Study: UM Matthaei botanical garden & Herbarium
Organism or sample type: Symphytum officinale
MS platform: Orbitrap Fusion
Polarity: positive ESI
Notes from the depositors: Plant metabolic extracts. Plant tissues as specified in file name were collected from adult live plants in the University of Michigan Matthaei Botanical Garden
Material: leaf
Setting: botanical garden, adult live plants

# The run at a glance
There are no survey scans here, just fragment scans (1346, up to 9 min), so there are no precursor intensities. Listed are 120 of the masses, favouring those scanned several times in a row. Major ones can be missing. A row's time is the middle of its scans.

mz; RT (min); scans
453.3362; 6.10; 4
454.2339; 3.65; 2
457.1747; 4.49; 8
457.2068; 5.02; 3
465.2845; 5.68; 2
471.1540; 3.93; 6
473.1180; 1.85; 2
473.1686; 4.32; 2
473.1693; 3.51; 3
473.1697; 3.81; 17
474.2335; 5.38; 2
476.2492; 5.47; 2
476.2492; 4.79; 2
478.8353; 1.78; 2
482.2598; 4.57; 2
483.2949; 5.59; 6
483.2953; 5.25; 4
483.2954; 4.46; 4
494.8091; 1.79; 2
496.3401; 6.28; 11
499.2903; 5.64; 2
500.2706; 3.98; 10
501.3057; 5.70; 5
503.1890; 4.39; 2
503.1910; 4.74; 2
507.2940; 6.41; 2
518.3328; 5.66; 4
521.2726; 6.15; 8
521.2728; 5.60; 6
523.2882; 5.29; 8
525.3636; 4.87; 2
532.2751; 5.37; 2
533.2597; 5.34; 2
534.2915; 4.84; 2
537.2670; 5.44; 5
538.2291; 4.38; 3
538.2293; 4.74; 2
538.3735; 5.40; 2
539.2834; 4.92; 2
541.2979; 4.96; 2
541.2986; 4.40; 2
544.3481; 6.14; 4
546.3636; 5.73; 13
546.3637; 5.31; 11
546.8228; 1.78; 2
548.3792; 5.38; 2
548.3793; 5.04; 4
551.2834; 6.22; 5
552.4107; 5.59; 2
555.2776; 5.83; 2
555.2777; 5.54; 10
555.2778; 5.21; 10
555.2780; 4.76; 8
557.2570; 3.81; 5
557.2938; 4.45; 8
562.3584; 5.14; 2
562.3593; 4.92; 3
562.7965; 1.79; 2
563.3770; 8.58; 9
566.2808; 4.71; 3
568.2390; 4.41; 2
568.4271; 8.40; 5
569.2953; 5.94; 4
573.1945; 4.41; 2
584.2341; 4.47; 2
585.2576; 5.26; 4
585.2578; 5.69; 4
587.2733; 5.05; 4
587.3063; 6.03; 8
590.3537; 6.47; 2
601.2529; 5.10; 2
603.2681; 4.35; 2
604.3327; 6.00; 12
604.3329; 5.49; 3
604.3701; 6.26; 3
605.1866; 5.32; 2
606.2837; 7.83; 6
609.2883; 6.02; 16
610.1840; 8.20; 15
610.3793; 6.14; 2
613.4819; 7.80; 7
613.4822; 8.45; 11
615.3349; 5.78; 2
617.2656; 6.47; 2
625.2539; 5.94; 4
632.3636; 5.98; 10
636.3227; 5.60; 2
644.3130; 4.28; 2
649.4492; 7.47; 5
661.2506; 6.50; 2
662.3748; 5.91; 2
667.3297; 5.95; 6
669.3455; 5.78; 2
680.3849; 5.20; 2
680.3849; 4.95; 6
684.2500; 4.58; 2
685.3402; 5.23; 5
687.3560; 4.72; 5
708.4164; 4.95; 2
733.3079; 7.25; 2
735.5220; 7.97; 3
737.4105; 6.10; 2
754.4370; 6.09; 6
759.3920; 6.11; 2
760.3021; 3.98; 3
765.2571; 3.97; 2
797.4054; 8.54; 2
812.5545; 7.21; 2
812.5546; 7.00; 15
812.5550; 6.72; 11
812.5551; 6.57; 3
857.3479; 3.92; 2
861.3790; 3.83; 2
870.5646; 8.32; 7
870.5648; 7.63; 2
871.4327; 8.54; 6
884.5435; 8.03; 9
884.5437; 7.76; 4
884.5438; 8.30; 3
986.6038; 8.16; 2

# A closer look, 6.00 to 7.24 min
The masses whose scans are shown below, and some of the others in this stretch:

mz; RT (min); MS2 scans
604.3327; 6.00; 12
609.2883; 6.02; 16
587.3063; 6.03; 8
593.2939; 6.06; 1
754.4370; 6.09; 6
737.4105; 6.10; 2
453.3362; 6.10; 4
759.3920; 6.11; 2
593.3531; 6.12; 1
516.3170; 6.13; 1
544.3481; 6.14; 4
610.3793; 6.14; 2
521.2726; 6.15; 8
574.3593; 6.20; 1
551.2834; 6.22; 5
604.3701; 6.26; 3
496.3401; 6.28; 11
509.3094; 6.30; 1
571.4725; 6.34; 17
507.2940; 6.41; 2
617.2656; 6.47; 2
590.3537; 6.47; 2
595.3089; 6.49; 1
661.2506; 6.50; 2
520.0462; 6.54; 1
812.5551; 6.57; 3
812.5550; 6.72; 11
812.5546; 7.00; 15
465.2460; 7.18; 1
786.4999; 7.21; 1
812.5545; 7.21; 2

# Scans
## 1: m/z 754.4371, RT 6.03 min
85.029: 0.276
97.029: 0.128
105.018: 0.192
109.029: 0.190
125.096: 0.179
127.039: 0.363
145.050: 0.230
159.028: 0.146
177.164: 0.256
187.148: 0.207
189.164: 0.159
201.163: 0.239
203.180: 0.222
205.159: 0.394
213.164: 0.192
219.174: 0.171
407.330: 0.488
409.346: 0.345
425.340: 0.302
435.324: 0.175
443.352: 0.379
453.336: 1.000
C39H64NO13+; most likely C39H60O13 as [M+NH4]+. No structure assigned. Likely class: Prenol lipids.
Peaks:
  453.336: C30H45O3+
  443.352: C29H47O3+
  435.324: C30H43O2+
  425.340: C29H45O2+
  409.346: C29H45O+
  407.330: C29H43O+
  219.174: C15H23O+
  213.164: C16H21+
  205.159: C14H21O+
  203.180: C15H23+
  201.163: C15H21+
  189.164: C14H21+
  187.148: C14H19+
  177.164: C13H21+
  159.028: C6H7O5+
  145.050: C6H9O4+
  127.039: C6H7O3+
  125.096: C8H13O+
  109.029: C6H5O2+
  105.018: C3H5O4+
  97.029: C5H5O2+
  85.029: C4H5O2+

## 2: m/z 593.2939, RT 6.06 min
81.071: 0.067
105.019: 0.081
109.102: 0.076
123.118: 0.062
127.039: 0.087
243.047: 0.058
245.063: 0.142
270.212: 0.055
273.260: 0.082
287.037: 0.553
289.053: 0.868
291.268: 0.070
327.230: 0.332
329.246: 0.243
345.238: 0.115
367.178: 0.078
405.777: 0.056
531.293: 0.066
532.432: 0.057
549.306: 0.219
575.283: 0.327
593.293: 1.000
C29H46NaO11+; most likely C29H46O11 as [M+Na]+. No structure assigned. Likely class: Prenol lipids.
Chance of each structure for C29H46O11 [M+Na]+:
  C=C1C(OC2OC(COC(=O)CC(=O)O)C(O)C(O)C2O)CC2C(C)(C)C(O)CCC2(C)C1CCC(C)=CCO 0.48
  other 0.52
Peaks:
  593.293: C29H46NaO11+ precursor
  575.283: C29H44NaO10+ (loss of H2O)
  549.306: C28H46NaO9+ (loss of CO2)
  531.293: C28H44NaO8+ (loss of CH2O3)
  329.246: C20H34NaO2+
  327.230: C20H32NaO2+
  291.268: C20H35O+
  289.053: C9H14NaO9+
  287.037: C9H12NaO9+
  245.063: C8H14NaO7+
  243.047: C8H12NaO7+
  127.039: C6H7O3+
  123.118: C9H15+
  109.102: C8H13+
  105.019: C3H5O4+
  81.071: C6H9+

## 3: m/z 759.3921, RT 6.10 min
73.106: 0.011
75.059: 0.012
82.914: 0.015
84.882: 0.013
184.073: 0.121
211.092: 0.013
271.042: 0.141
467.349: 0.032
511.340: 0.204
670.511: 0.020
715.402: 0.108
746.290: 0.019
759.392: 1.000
Comes out with scan 1, and the two masses fit one molecule, C39H60O13, as [M+NH4]+ there and [M+Na]+ here. From this scan alone: Mass differences fit CO2 to 715.402. Formula candidates: C39H60NaO13+ 0.17. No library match.

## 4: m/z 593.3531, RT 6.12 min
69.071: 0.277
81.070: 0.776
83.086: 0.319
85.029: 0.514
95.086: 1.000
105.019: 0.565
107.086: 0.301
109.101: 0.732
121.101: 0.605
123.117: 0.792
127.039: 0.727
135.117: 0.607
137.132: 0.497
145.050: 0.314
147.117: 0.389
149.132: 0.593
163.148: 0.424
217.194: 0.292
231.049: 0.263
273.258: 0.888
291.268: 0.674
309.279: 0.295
Best ion formula, uncertain: C29H53O12+.
Peaks:
  309.279: C20H37O2+
  291.268: C20H35O+
  273.258: C20H33+
  231.049: C9H11O7+
  217.194: C16H25+
  163.148: C12H19+
  149.132: C11H17+
  147.117: C11H15+
  145.050: C6H9O4+
  137.132: C10H17+
  135.117: C10H15+
  127.039: C6H7O3+
  123.117: C9H15+
  121.101: C9H13+
  109.101: C8H13+
  107.086: C8H11+
  105.019: C3H5O4+
  95.086: C7H11+
  85.029: C4H5O2+
  83.086: C6H11+
  81.070: C6H9+
  69.071: C5H9+

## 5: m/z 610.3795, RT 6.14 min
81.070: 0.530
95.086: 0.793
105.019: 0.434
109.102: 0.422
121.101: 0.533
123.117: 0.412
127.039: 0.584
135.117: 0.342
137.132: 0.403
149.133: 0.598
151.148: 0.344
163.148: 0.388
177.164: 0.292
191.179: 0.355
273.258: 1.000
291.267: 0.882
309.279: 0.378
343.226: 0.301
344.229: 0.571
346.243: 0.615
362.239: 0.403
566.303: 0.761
C29H56NO12+; most likely C29H52O12 as [M+NH4]+. No structure assigned.
Peaks:
  309.279: C20H37O2+
  291.267: C20H35O+
  273.258: C20H33+
  191.179: C14H23+
  177.164: C13H21+
  163.148: C12H19+
  151.148: C11H19+
  149.133: C11H17+
  137.132: C10H17+
  135.117: C10H15+
  127.039: C6H7O3+
  123.117: C9H15+
  121.101: C9H13+
  109.102: C8H13+
  105.019: C3H5O4+
  95.086: C7H11+
  81.070: C6H9+

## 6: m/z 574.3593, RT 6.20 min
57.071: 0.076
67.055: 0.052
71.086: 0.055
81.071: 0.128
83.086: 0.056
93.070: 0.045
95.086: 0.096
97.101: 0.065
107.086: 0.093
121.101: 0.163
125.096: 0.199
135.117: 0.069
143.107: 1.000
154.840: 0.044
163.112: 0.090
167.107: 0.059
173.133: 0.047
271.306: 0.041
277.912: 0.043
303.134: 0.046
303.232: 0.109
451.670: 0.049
Formula candidates: C29H52NO10+ 0.70. Under C29H52NO10+: assigned ions: 303.232 C20H31O2+, 173.133 C13H17+, 167.107 C10H15O2+, 163.112 C11H15O+, 143.107 C8H15O2+, 135.117 C10H15+, 125.096 C8H13O+, 121.101 C9H13+, 107.086 C8H11+, 97.101 C7H13+, 95.086 C7H11+, 93.070 C7H9+, 83.086 C6H11+, 81.071 C6H9+, 71.086 C5H11+, 67.055 C5H7+, 57.071 C4H9+. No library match.

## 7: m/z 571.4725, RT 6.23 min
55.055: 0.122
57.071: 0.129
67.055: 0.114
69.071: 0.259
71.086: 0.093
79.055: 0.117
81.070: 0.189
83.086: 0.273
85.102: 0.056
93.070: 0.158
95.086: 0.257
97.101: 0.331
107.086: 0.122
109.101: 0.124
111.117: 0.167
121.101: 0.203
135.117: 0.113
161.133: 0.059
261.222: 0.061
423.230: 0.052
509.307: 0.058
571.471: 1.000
Best ion formula, uncertain: C37H63O4+.
Peaks:
  571.471: C37H63O4+ precursor
  261.222: C18H29O+
  161.133: C12H17+
  135.117: C10H15+
  121.101: C9H13+
  111.117: C8H15+
  109.101: C8H13+
  107.086: C8H11+
  97.101: C7H13+
  95.086: C7H11+
  93.070: C7H9+
  85.102: C6H13+
  83.086: C6H11+
  81.070: C6H9+
  79.055: C6H7+
  71.086: C5H11+
  69.071: C5H9+
  67.055: C5H7+
  57.071: C4H9+
  55.055: C4H7+

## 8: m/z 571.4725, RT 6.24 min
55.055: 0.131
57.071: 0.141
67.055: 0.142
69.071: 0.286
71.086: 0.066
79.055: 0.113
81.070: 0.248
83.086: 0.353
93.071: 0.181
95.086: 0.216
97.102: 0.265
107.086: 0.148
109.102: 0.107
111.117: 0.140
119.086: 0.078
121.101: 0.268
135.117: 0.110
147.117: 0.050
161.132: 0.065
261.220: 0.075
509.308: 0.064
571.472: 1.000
Best ion formula, uncertain: C37H63O4+.
Peaks:
  571.472: C37H63O4+ precursor
  161.132: C12H17+
  147.117: C11H15+
  135.117: C10H15+
  121.101: C9H13+
  119.086: C9H11+
  111.117: C8H15+
  109.102: C8H13+
  107.086: C8H11+
  97.102: C7H13+
  95.086: C7H11+
  93.071: C7H9+
  83.086: C6H11+
  81.070: C6H9+
  79.055: C6H7+
  71.086: C5H11+
  69.071: C5H9+
  67.055: C5H7+
  57.071: C4H9+
  55.055: C4H7+

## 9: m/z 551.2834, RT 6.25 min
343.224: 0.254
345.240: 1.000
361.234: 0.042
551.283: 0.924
Composition C29H43O10+; not identified further. A better scan would help confirm this.

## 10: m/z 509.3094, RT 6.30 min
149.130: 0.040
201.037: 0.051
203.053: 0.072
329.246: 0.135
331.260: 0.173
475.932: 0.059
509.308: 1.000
C26H46NaO8+; most likely C26H46O8 as [M+Na]+. No structure assigned. Likely class: Prenol lipids.
Peaks:
  509.308: C26H46NaO8+ precursor
  331.260: C20H36NaO2+
  329.246: C20H34NaO2+
  203.053: C6H12NaO6+
  201.037: C6H10NaO6+

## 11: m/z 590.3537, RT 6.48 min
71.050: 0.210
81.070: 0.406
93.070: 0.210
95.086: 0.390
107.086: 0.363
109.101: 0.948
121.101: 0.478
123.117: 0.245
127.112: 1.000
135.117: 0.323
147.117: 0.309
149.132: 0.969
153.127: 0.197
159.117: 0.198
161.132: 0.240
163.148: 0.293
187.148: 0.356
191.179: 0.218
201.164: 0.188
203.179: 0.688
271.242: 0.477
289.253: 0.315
C29H52NO11+; most likely C29H48O11 as [M+NH4]+. No structure assigned.
Peaks:
  289.253: C20H33O+
  271.242: C20H31+
  203.179: C15H23+
  201.164: C15H21+
  191.179: C14H23+
  187.148: C14H19+
  163.148: C12H19+
  161.132: C12H17+
  159.117: C12H15+
  153.127: C10H17O+
  149.132: C11H17+
  147.117: C11H15+
  135.117: C10H15+
  127.112: C8H15O+
  123.117: C9H15+
  121.101: C9H13+
  109.101: C8H13+
  107.086: C8H11+
  95.086: C7H11+
  93.070: C7H9+
  81.070: C6H9+
  71.050: C4H7O+

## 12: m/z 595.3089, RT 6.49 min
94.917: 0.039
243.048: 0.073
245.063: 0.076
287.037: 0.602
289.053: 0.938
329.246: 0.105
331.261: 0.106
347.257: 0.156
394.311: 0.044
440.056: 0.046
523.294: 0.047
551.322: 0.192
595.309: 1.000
Elutes with scan 11, and the two masses fit one molecule, C29H48O11, as [M+NH4]+ there and [M+Na]+ here. That would make the ion C29H48NaO11+.
Peaks:
  595.309: C29H48NaO11+ precursor
  551.322: C28H48NaO9+ (loss of CO2)
  331.261: C20H36NaO2+
  329.246: C20H34NaO2+
  289.053: C9H14NaO9+
  287.037: C9H12NaO9+
  245.063: C8H14NaO7+
  243.048: C8H12NaO7+

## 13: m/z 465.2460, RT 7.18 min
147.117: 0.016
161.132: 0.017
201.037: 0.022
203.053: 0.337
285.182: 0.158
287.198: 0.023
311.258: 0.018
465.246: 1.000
C23H38NaO8+; most likely C23H38O8 as [M+Na]+. No structure assigned.
Chance of each structure for C23H38O8 [M+Na]+:
  Cochliobolin E, CC(=O)OCC1C2C(COC3OC(CO)C(O)C(O)C3O)=C(C)C1(C)CCC2C(C)C 0.21
  other 0.79
Peaks:
  465.246: C23H38NaO8+ precursor
  287.198: C17H28NaO2+
  285.182: C17H26NaO2+
  203.053: C6H12NaO6+
  201.037: C6H10NaO6+
  161.132: C12H17+
  147.117: C11H15+

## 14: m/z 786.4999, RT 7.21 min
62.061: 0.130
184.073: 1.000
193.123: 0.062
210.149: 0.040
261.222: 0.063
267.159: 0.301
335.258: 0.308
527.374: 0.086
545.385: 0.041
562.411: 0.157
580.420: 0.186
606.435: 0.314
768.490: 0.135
Mass differences fit H2O to 768.490, C6H12O6 to 606.435. By mass alone: 62.061 C2H8NO+. No confident formula. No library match.

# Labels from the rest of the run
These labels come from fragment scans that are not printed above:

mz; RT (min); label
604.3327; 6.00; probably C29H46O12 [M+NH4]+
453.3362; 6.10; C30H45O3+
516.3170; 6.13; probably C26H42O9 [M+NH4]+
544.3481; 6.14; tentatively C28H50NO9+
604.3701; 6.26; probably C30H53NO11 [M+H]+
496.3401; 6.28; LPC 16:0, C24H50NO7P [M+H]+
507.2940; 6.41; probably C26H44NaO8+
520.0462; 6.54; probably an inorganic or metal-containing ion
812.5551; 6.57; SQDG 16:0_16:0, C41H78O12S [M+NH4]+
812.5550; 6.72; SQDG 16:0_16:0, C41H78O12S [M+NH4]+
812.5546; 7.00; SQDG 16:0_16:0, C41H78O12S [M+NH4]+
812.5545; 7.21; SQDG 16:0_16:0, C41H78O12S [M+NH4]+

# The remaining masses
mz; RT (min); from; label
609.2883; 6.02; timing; probably [M+Na]+ of the molecule that gives 604.3327 (C29H46O12)
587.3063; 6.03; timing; probably [M+H]+ of the molecule that gives 604.3327 (C29H46O12)
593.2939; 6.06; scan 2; probably C29H46O11 [M+Na]+
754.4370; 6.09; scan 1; probably C39H60O13 [M+NH4]+
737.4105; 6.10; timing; probably [M+H]+ of the molecule that gives 754.4370 (C39H60O13)
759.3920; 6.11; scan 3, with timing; probably [M+Na]+ of the molecule that gives 754.4370 (C39H60O13)
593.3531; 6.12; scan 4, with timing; probably [M+H]+ of the molecule that gives 610.3793 (C29H52O12)
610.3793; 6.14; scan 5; probably C29H52O12 [M+NH4]+
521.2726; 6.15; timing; probably [M+Na]+ of the molecule that gives 516.3170 (C26H42O9)
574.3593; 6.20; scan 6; no label
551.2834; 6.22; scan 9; probably C29H43O10+
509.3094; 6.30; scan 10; probably C26H46O8 [M+Na]+
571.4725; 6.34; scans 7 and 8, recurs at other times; tentatively C37H63O4+ (perhaps background, or a peak's tail)
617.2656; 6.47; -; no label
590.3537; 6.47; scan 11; probably C29H48O11 [M+NH4]+
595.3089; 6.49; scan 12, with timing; probably [M+Na]+ of the molecule that gives 590.3537 (C29H48O11)
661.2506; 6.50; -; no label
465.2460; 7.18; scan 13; probably C23H38O8 [M+Na]+
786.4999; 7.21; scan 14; no label

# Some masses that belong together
- At 6.00 min, 3 masses probably come from one molecule, C29H46O12: 604.3327 [M+NH4]+, 587.3063 [M+H]+ and 609.2883 [M+Na]+.
- At 6.09 min, 3 masses probably come from one molecule, C39H60O13: 754.4370 [M+NH4]+, 737.4105 [M+H]+ and 759.3920 [M+Na]+.
- At 6.13 min, 2 masses probably come from one molecule, C26H42O9: 516.3170 [M+NH4]+ and 521.2726 [M+Na]+.
- At 6.14 min, 2 masses probably come from one molecule, C29H52O12: 610.3793 [M+NH4]+ and 593.3531 [M+H]+.
- At 6.47 min, 2 masses probably come from one molecule, C29H48O11: 590.3537 [M+NH4]+ and 595.3089 [M+Na]+.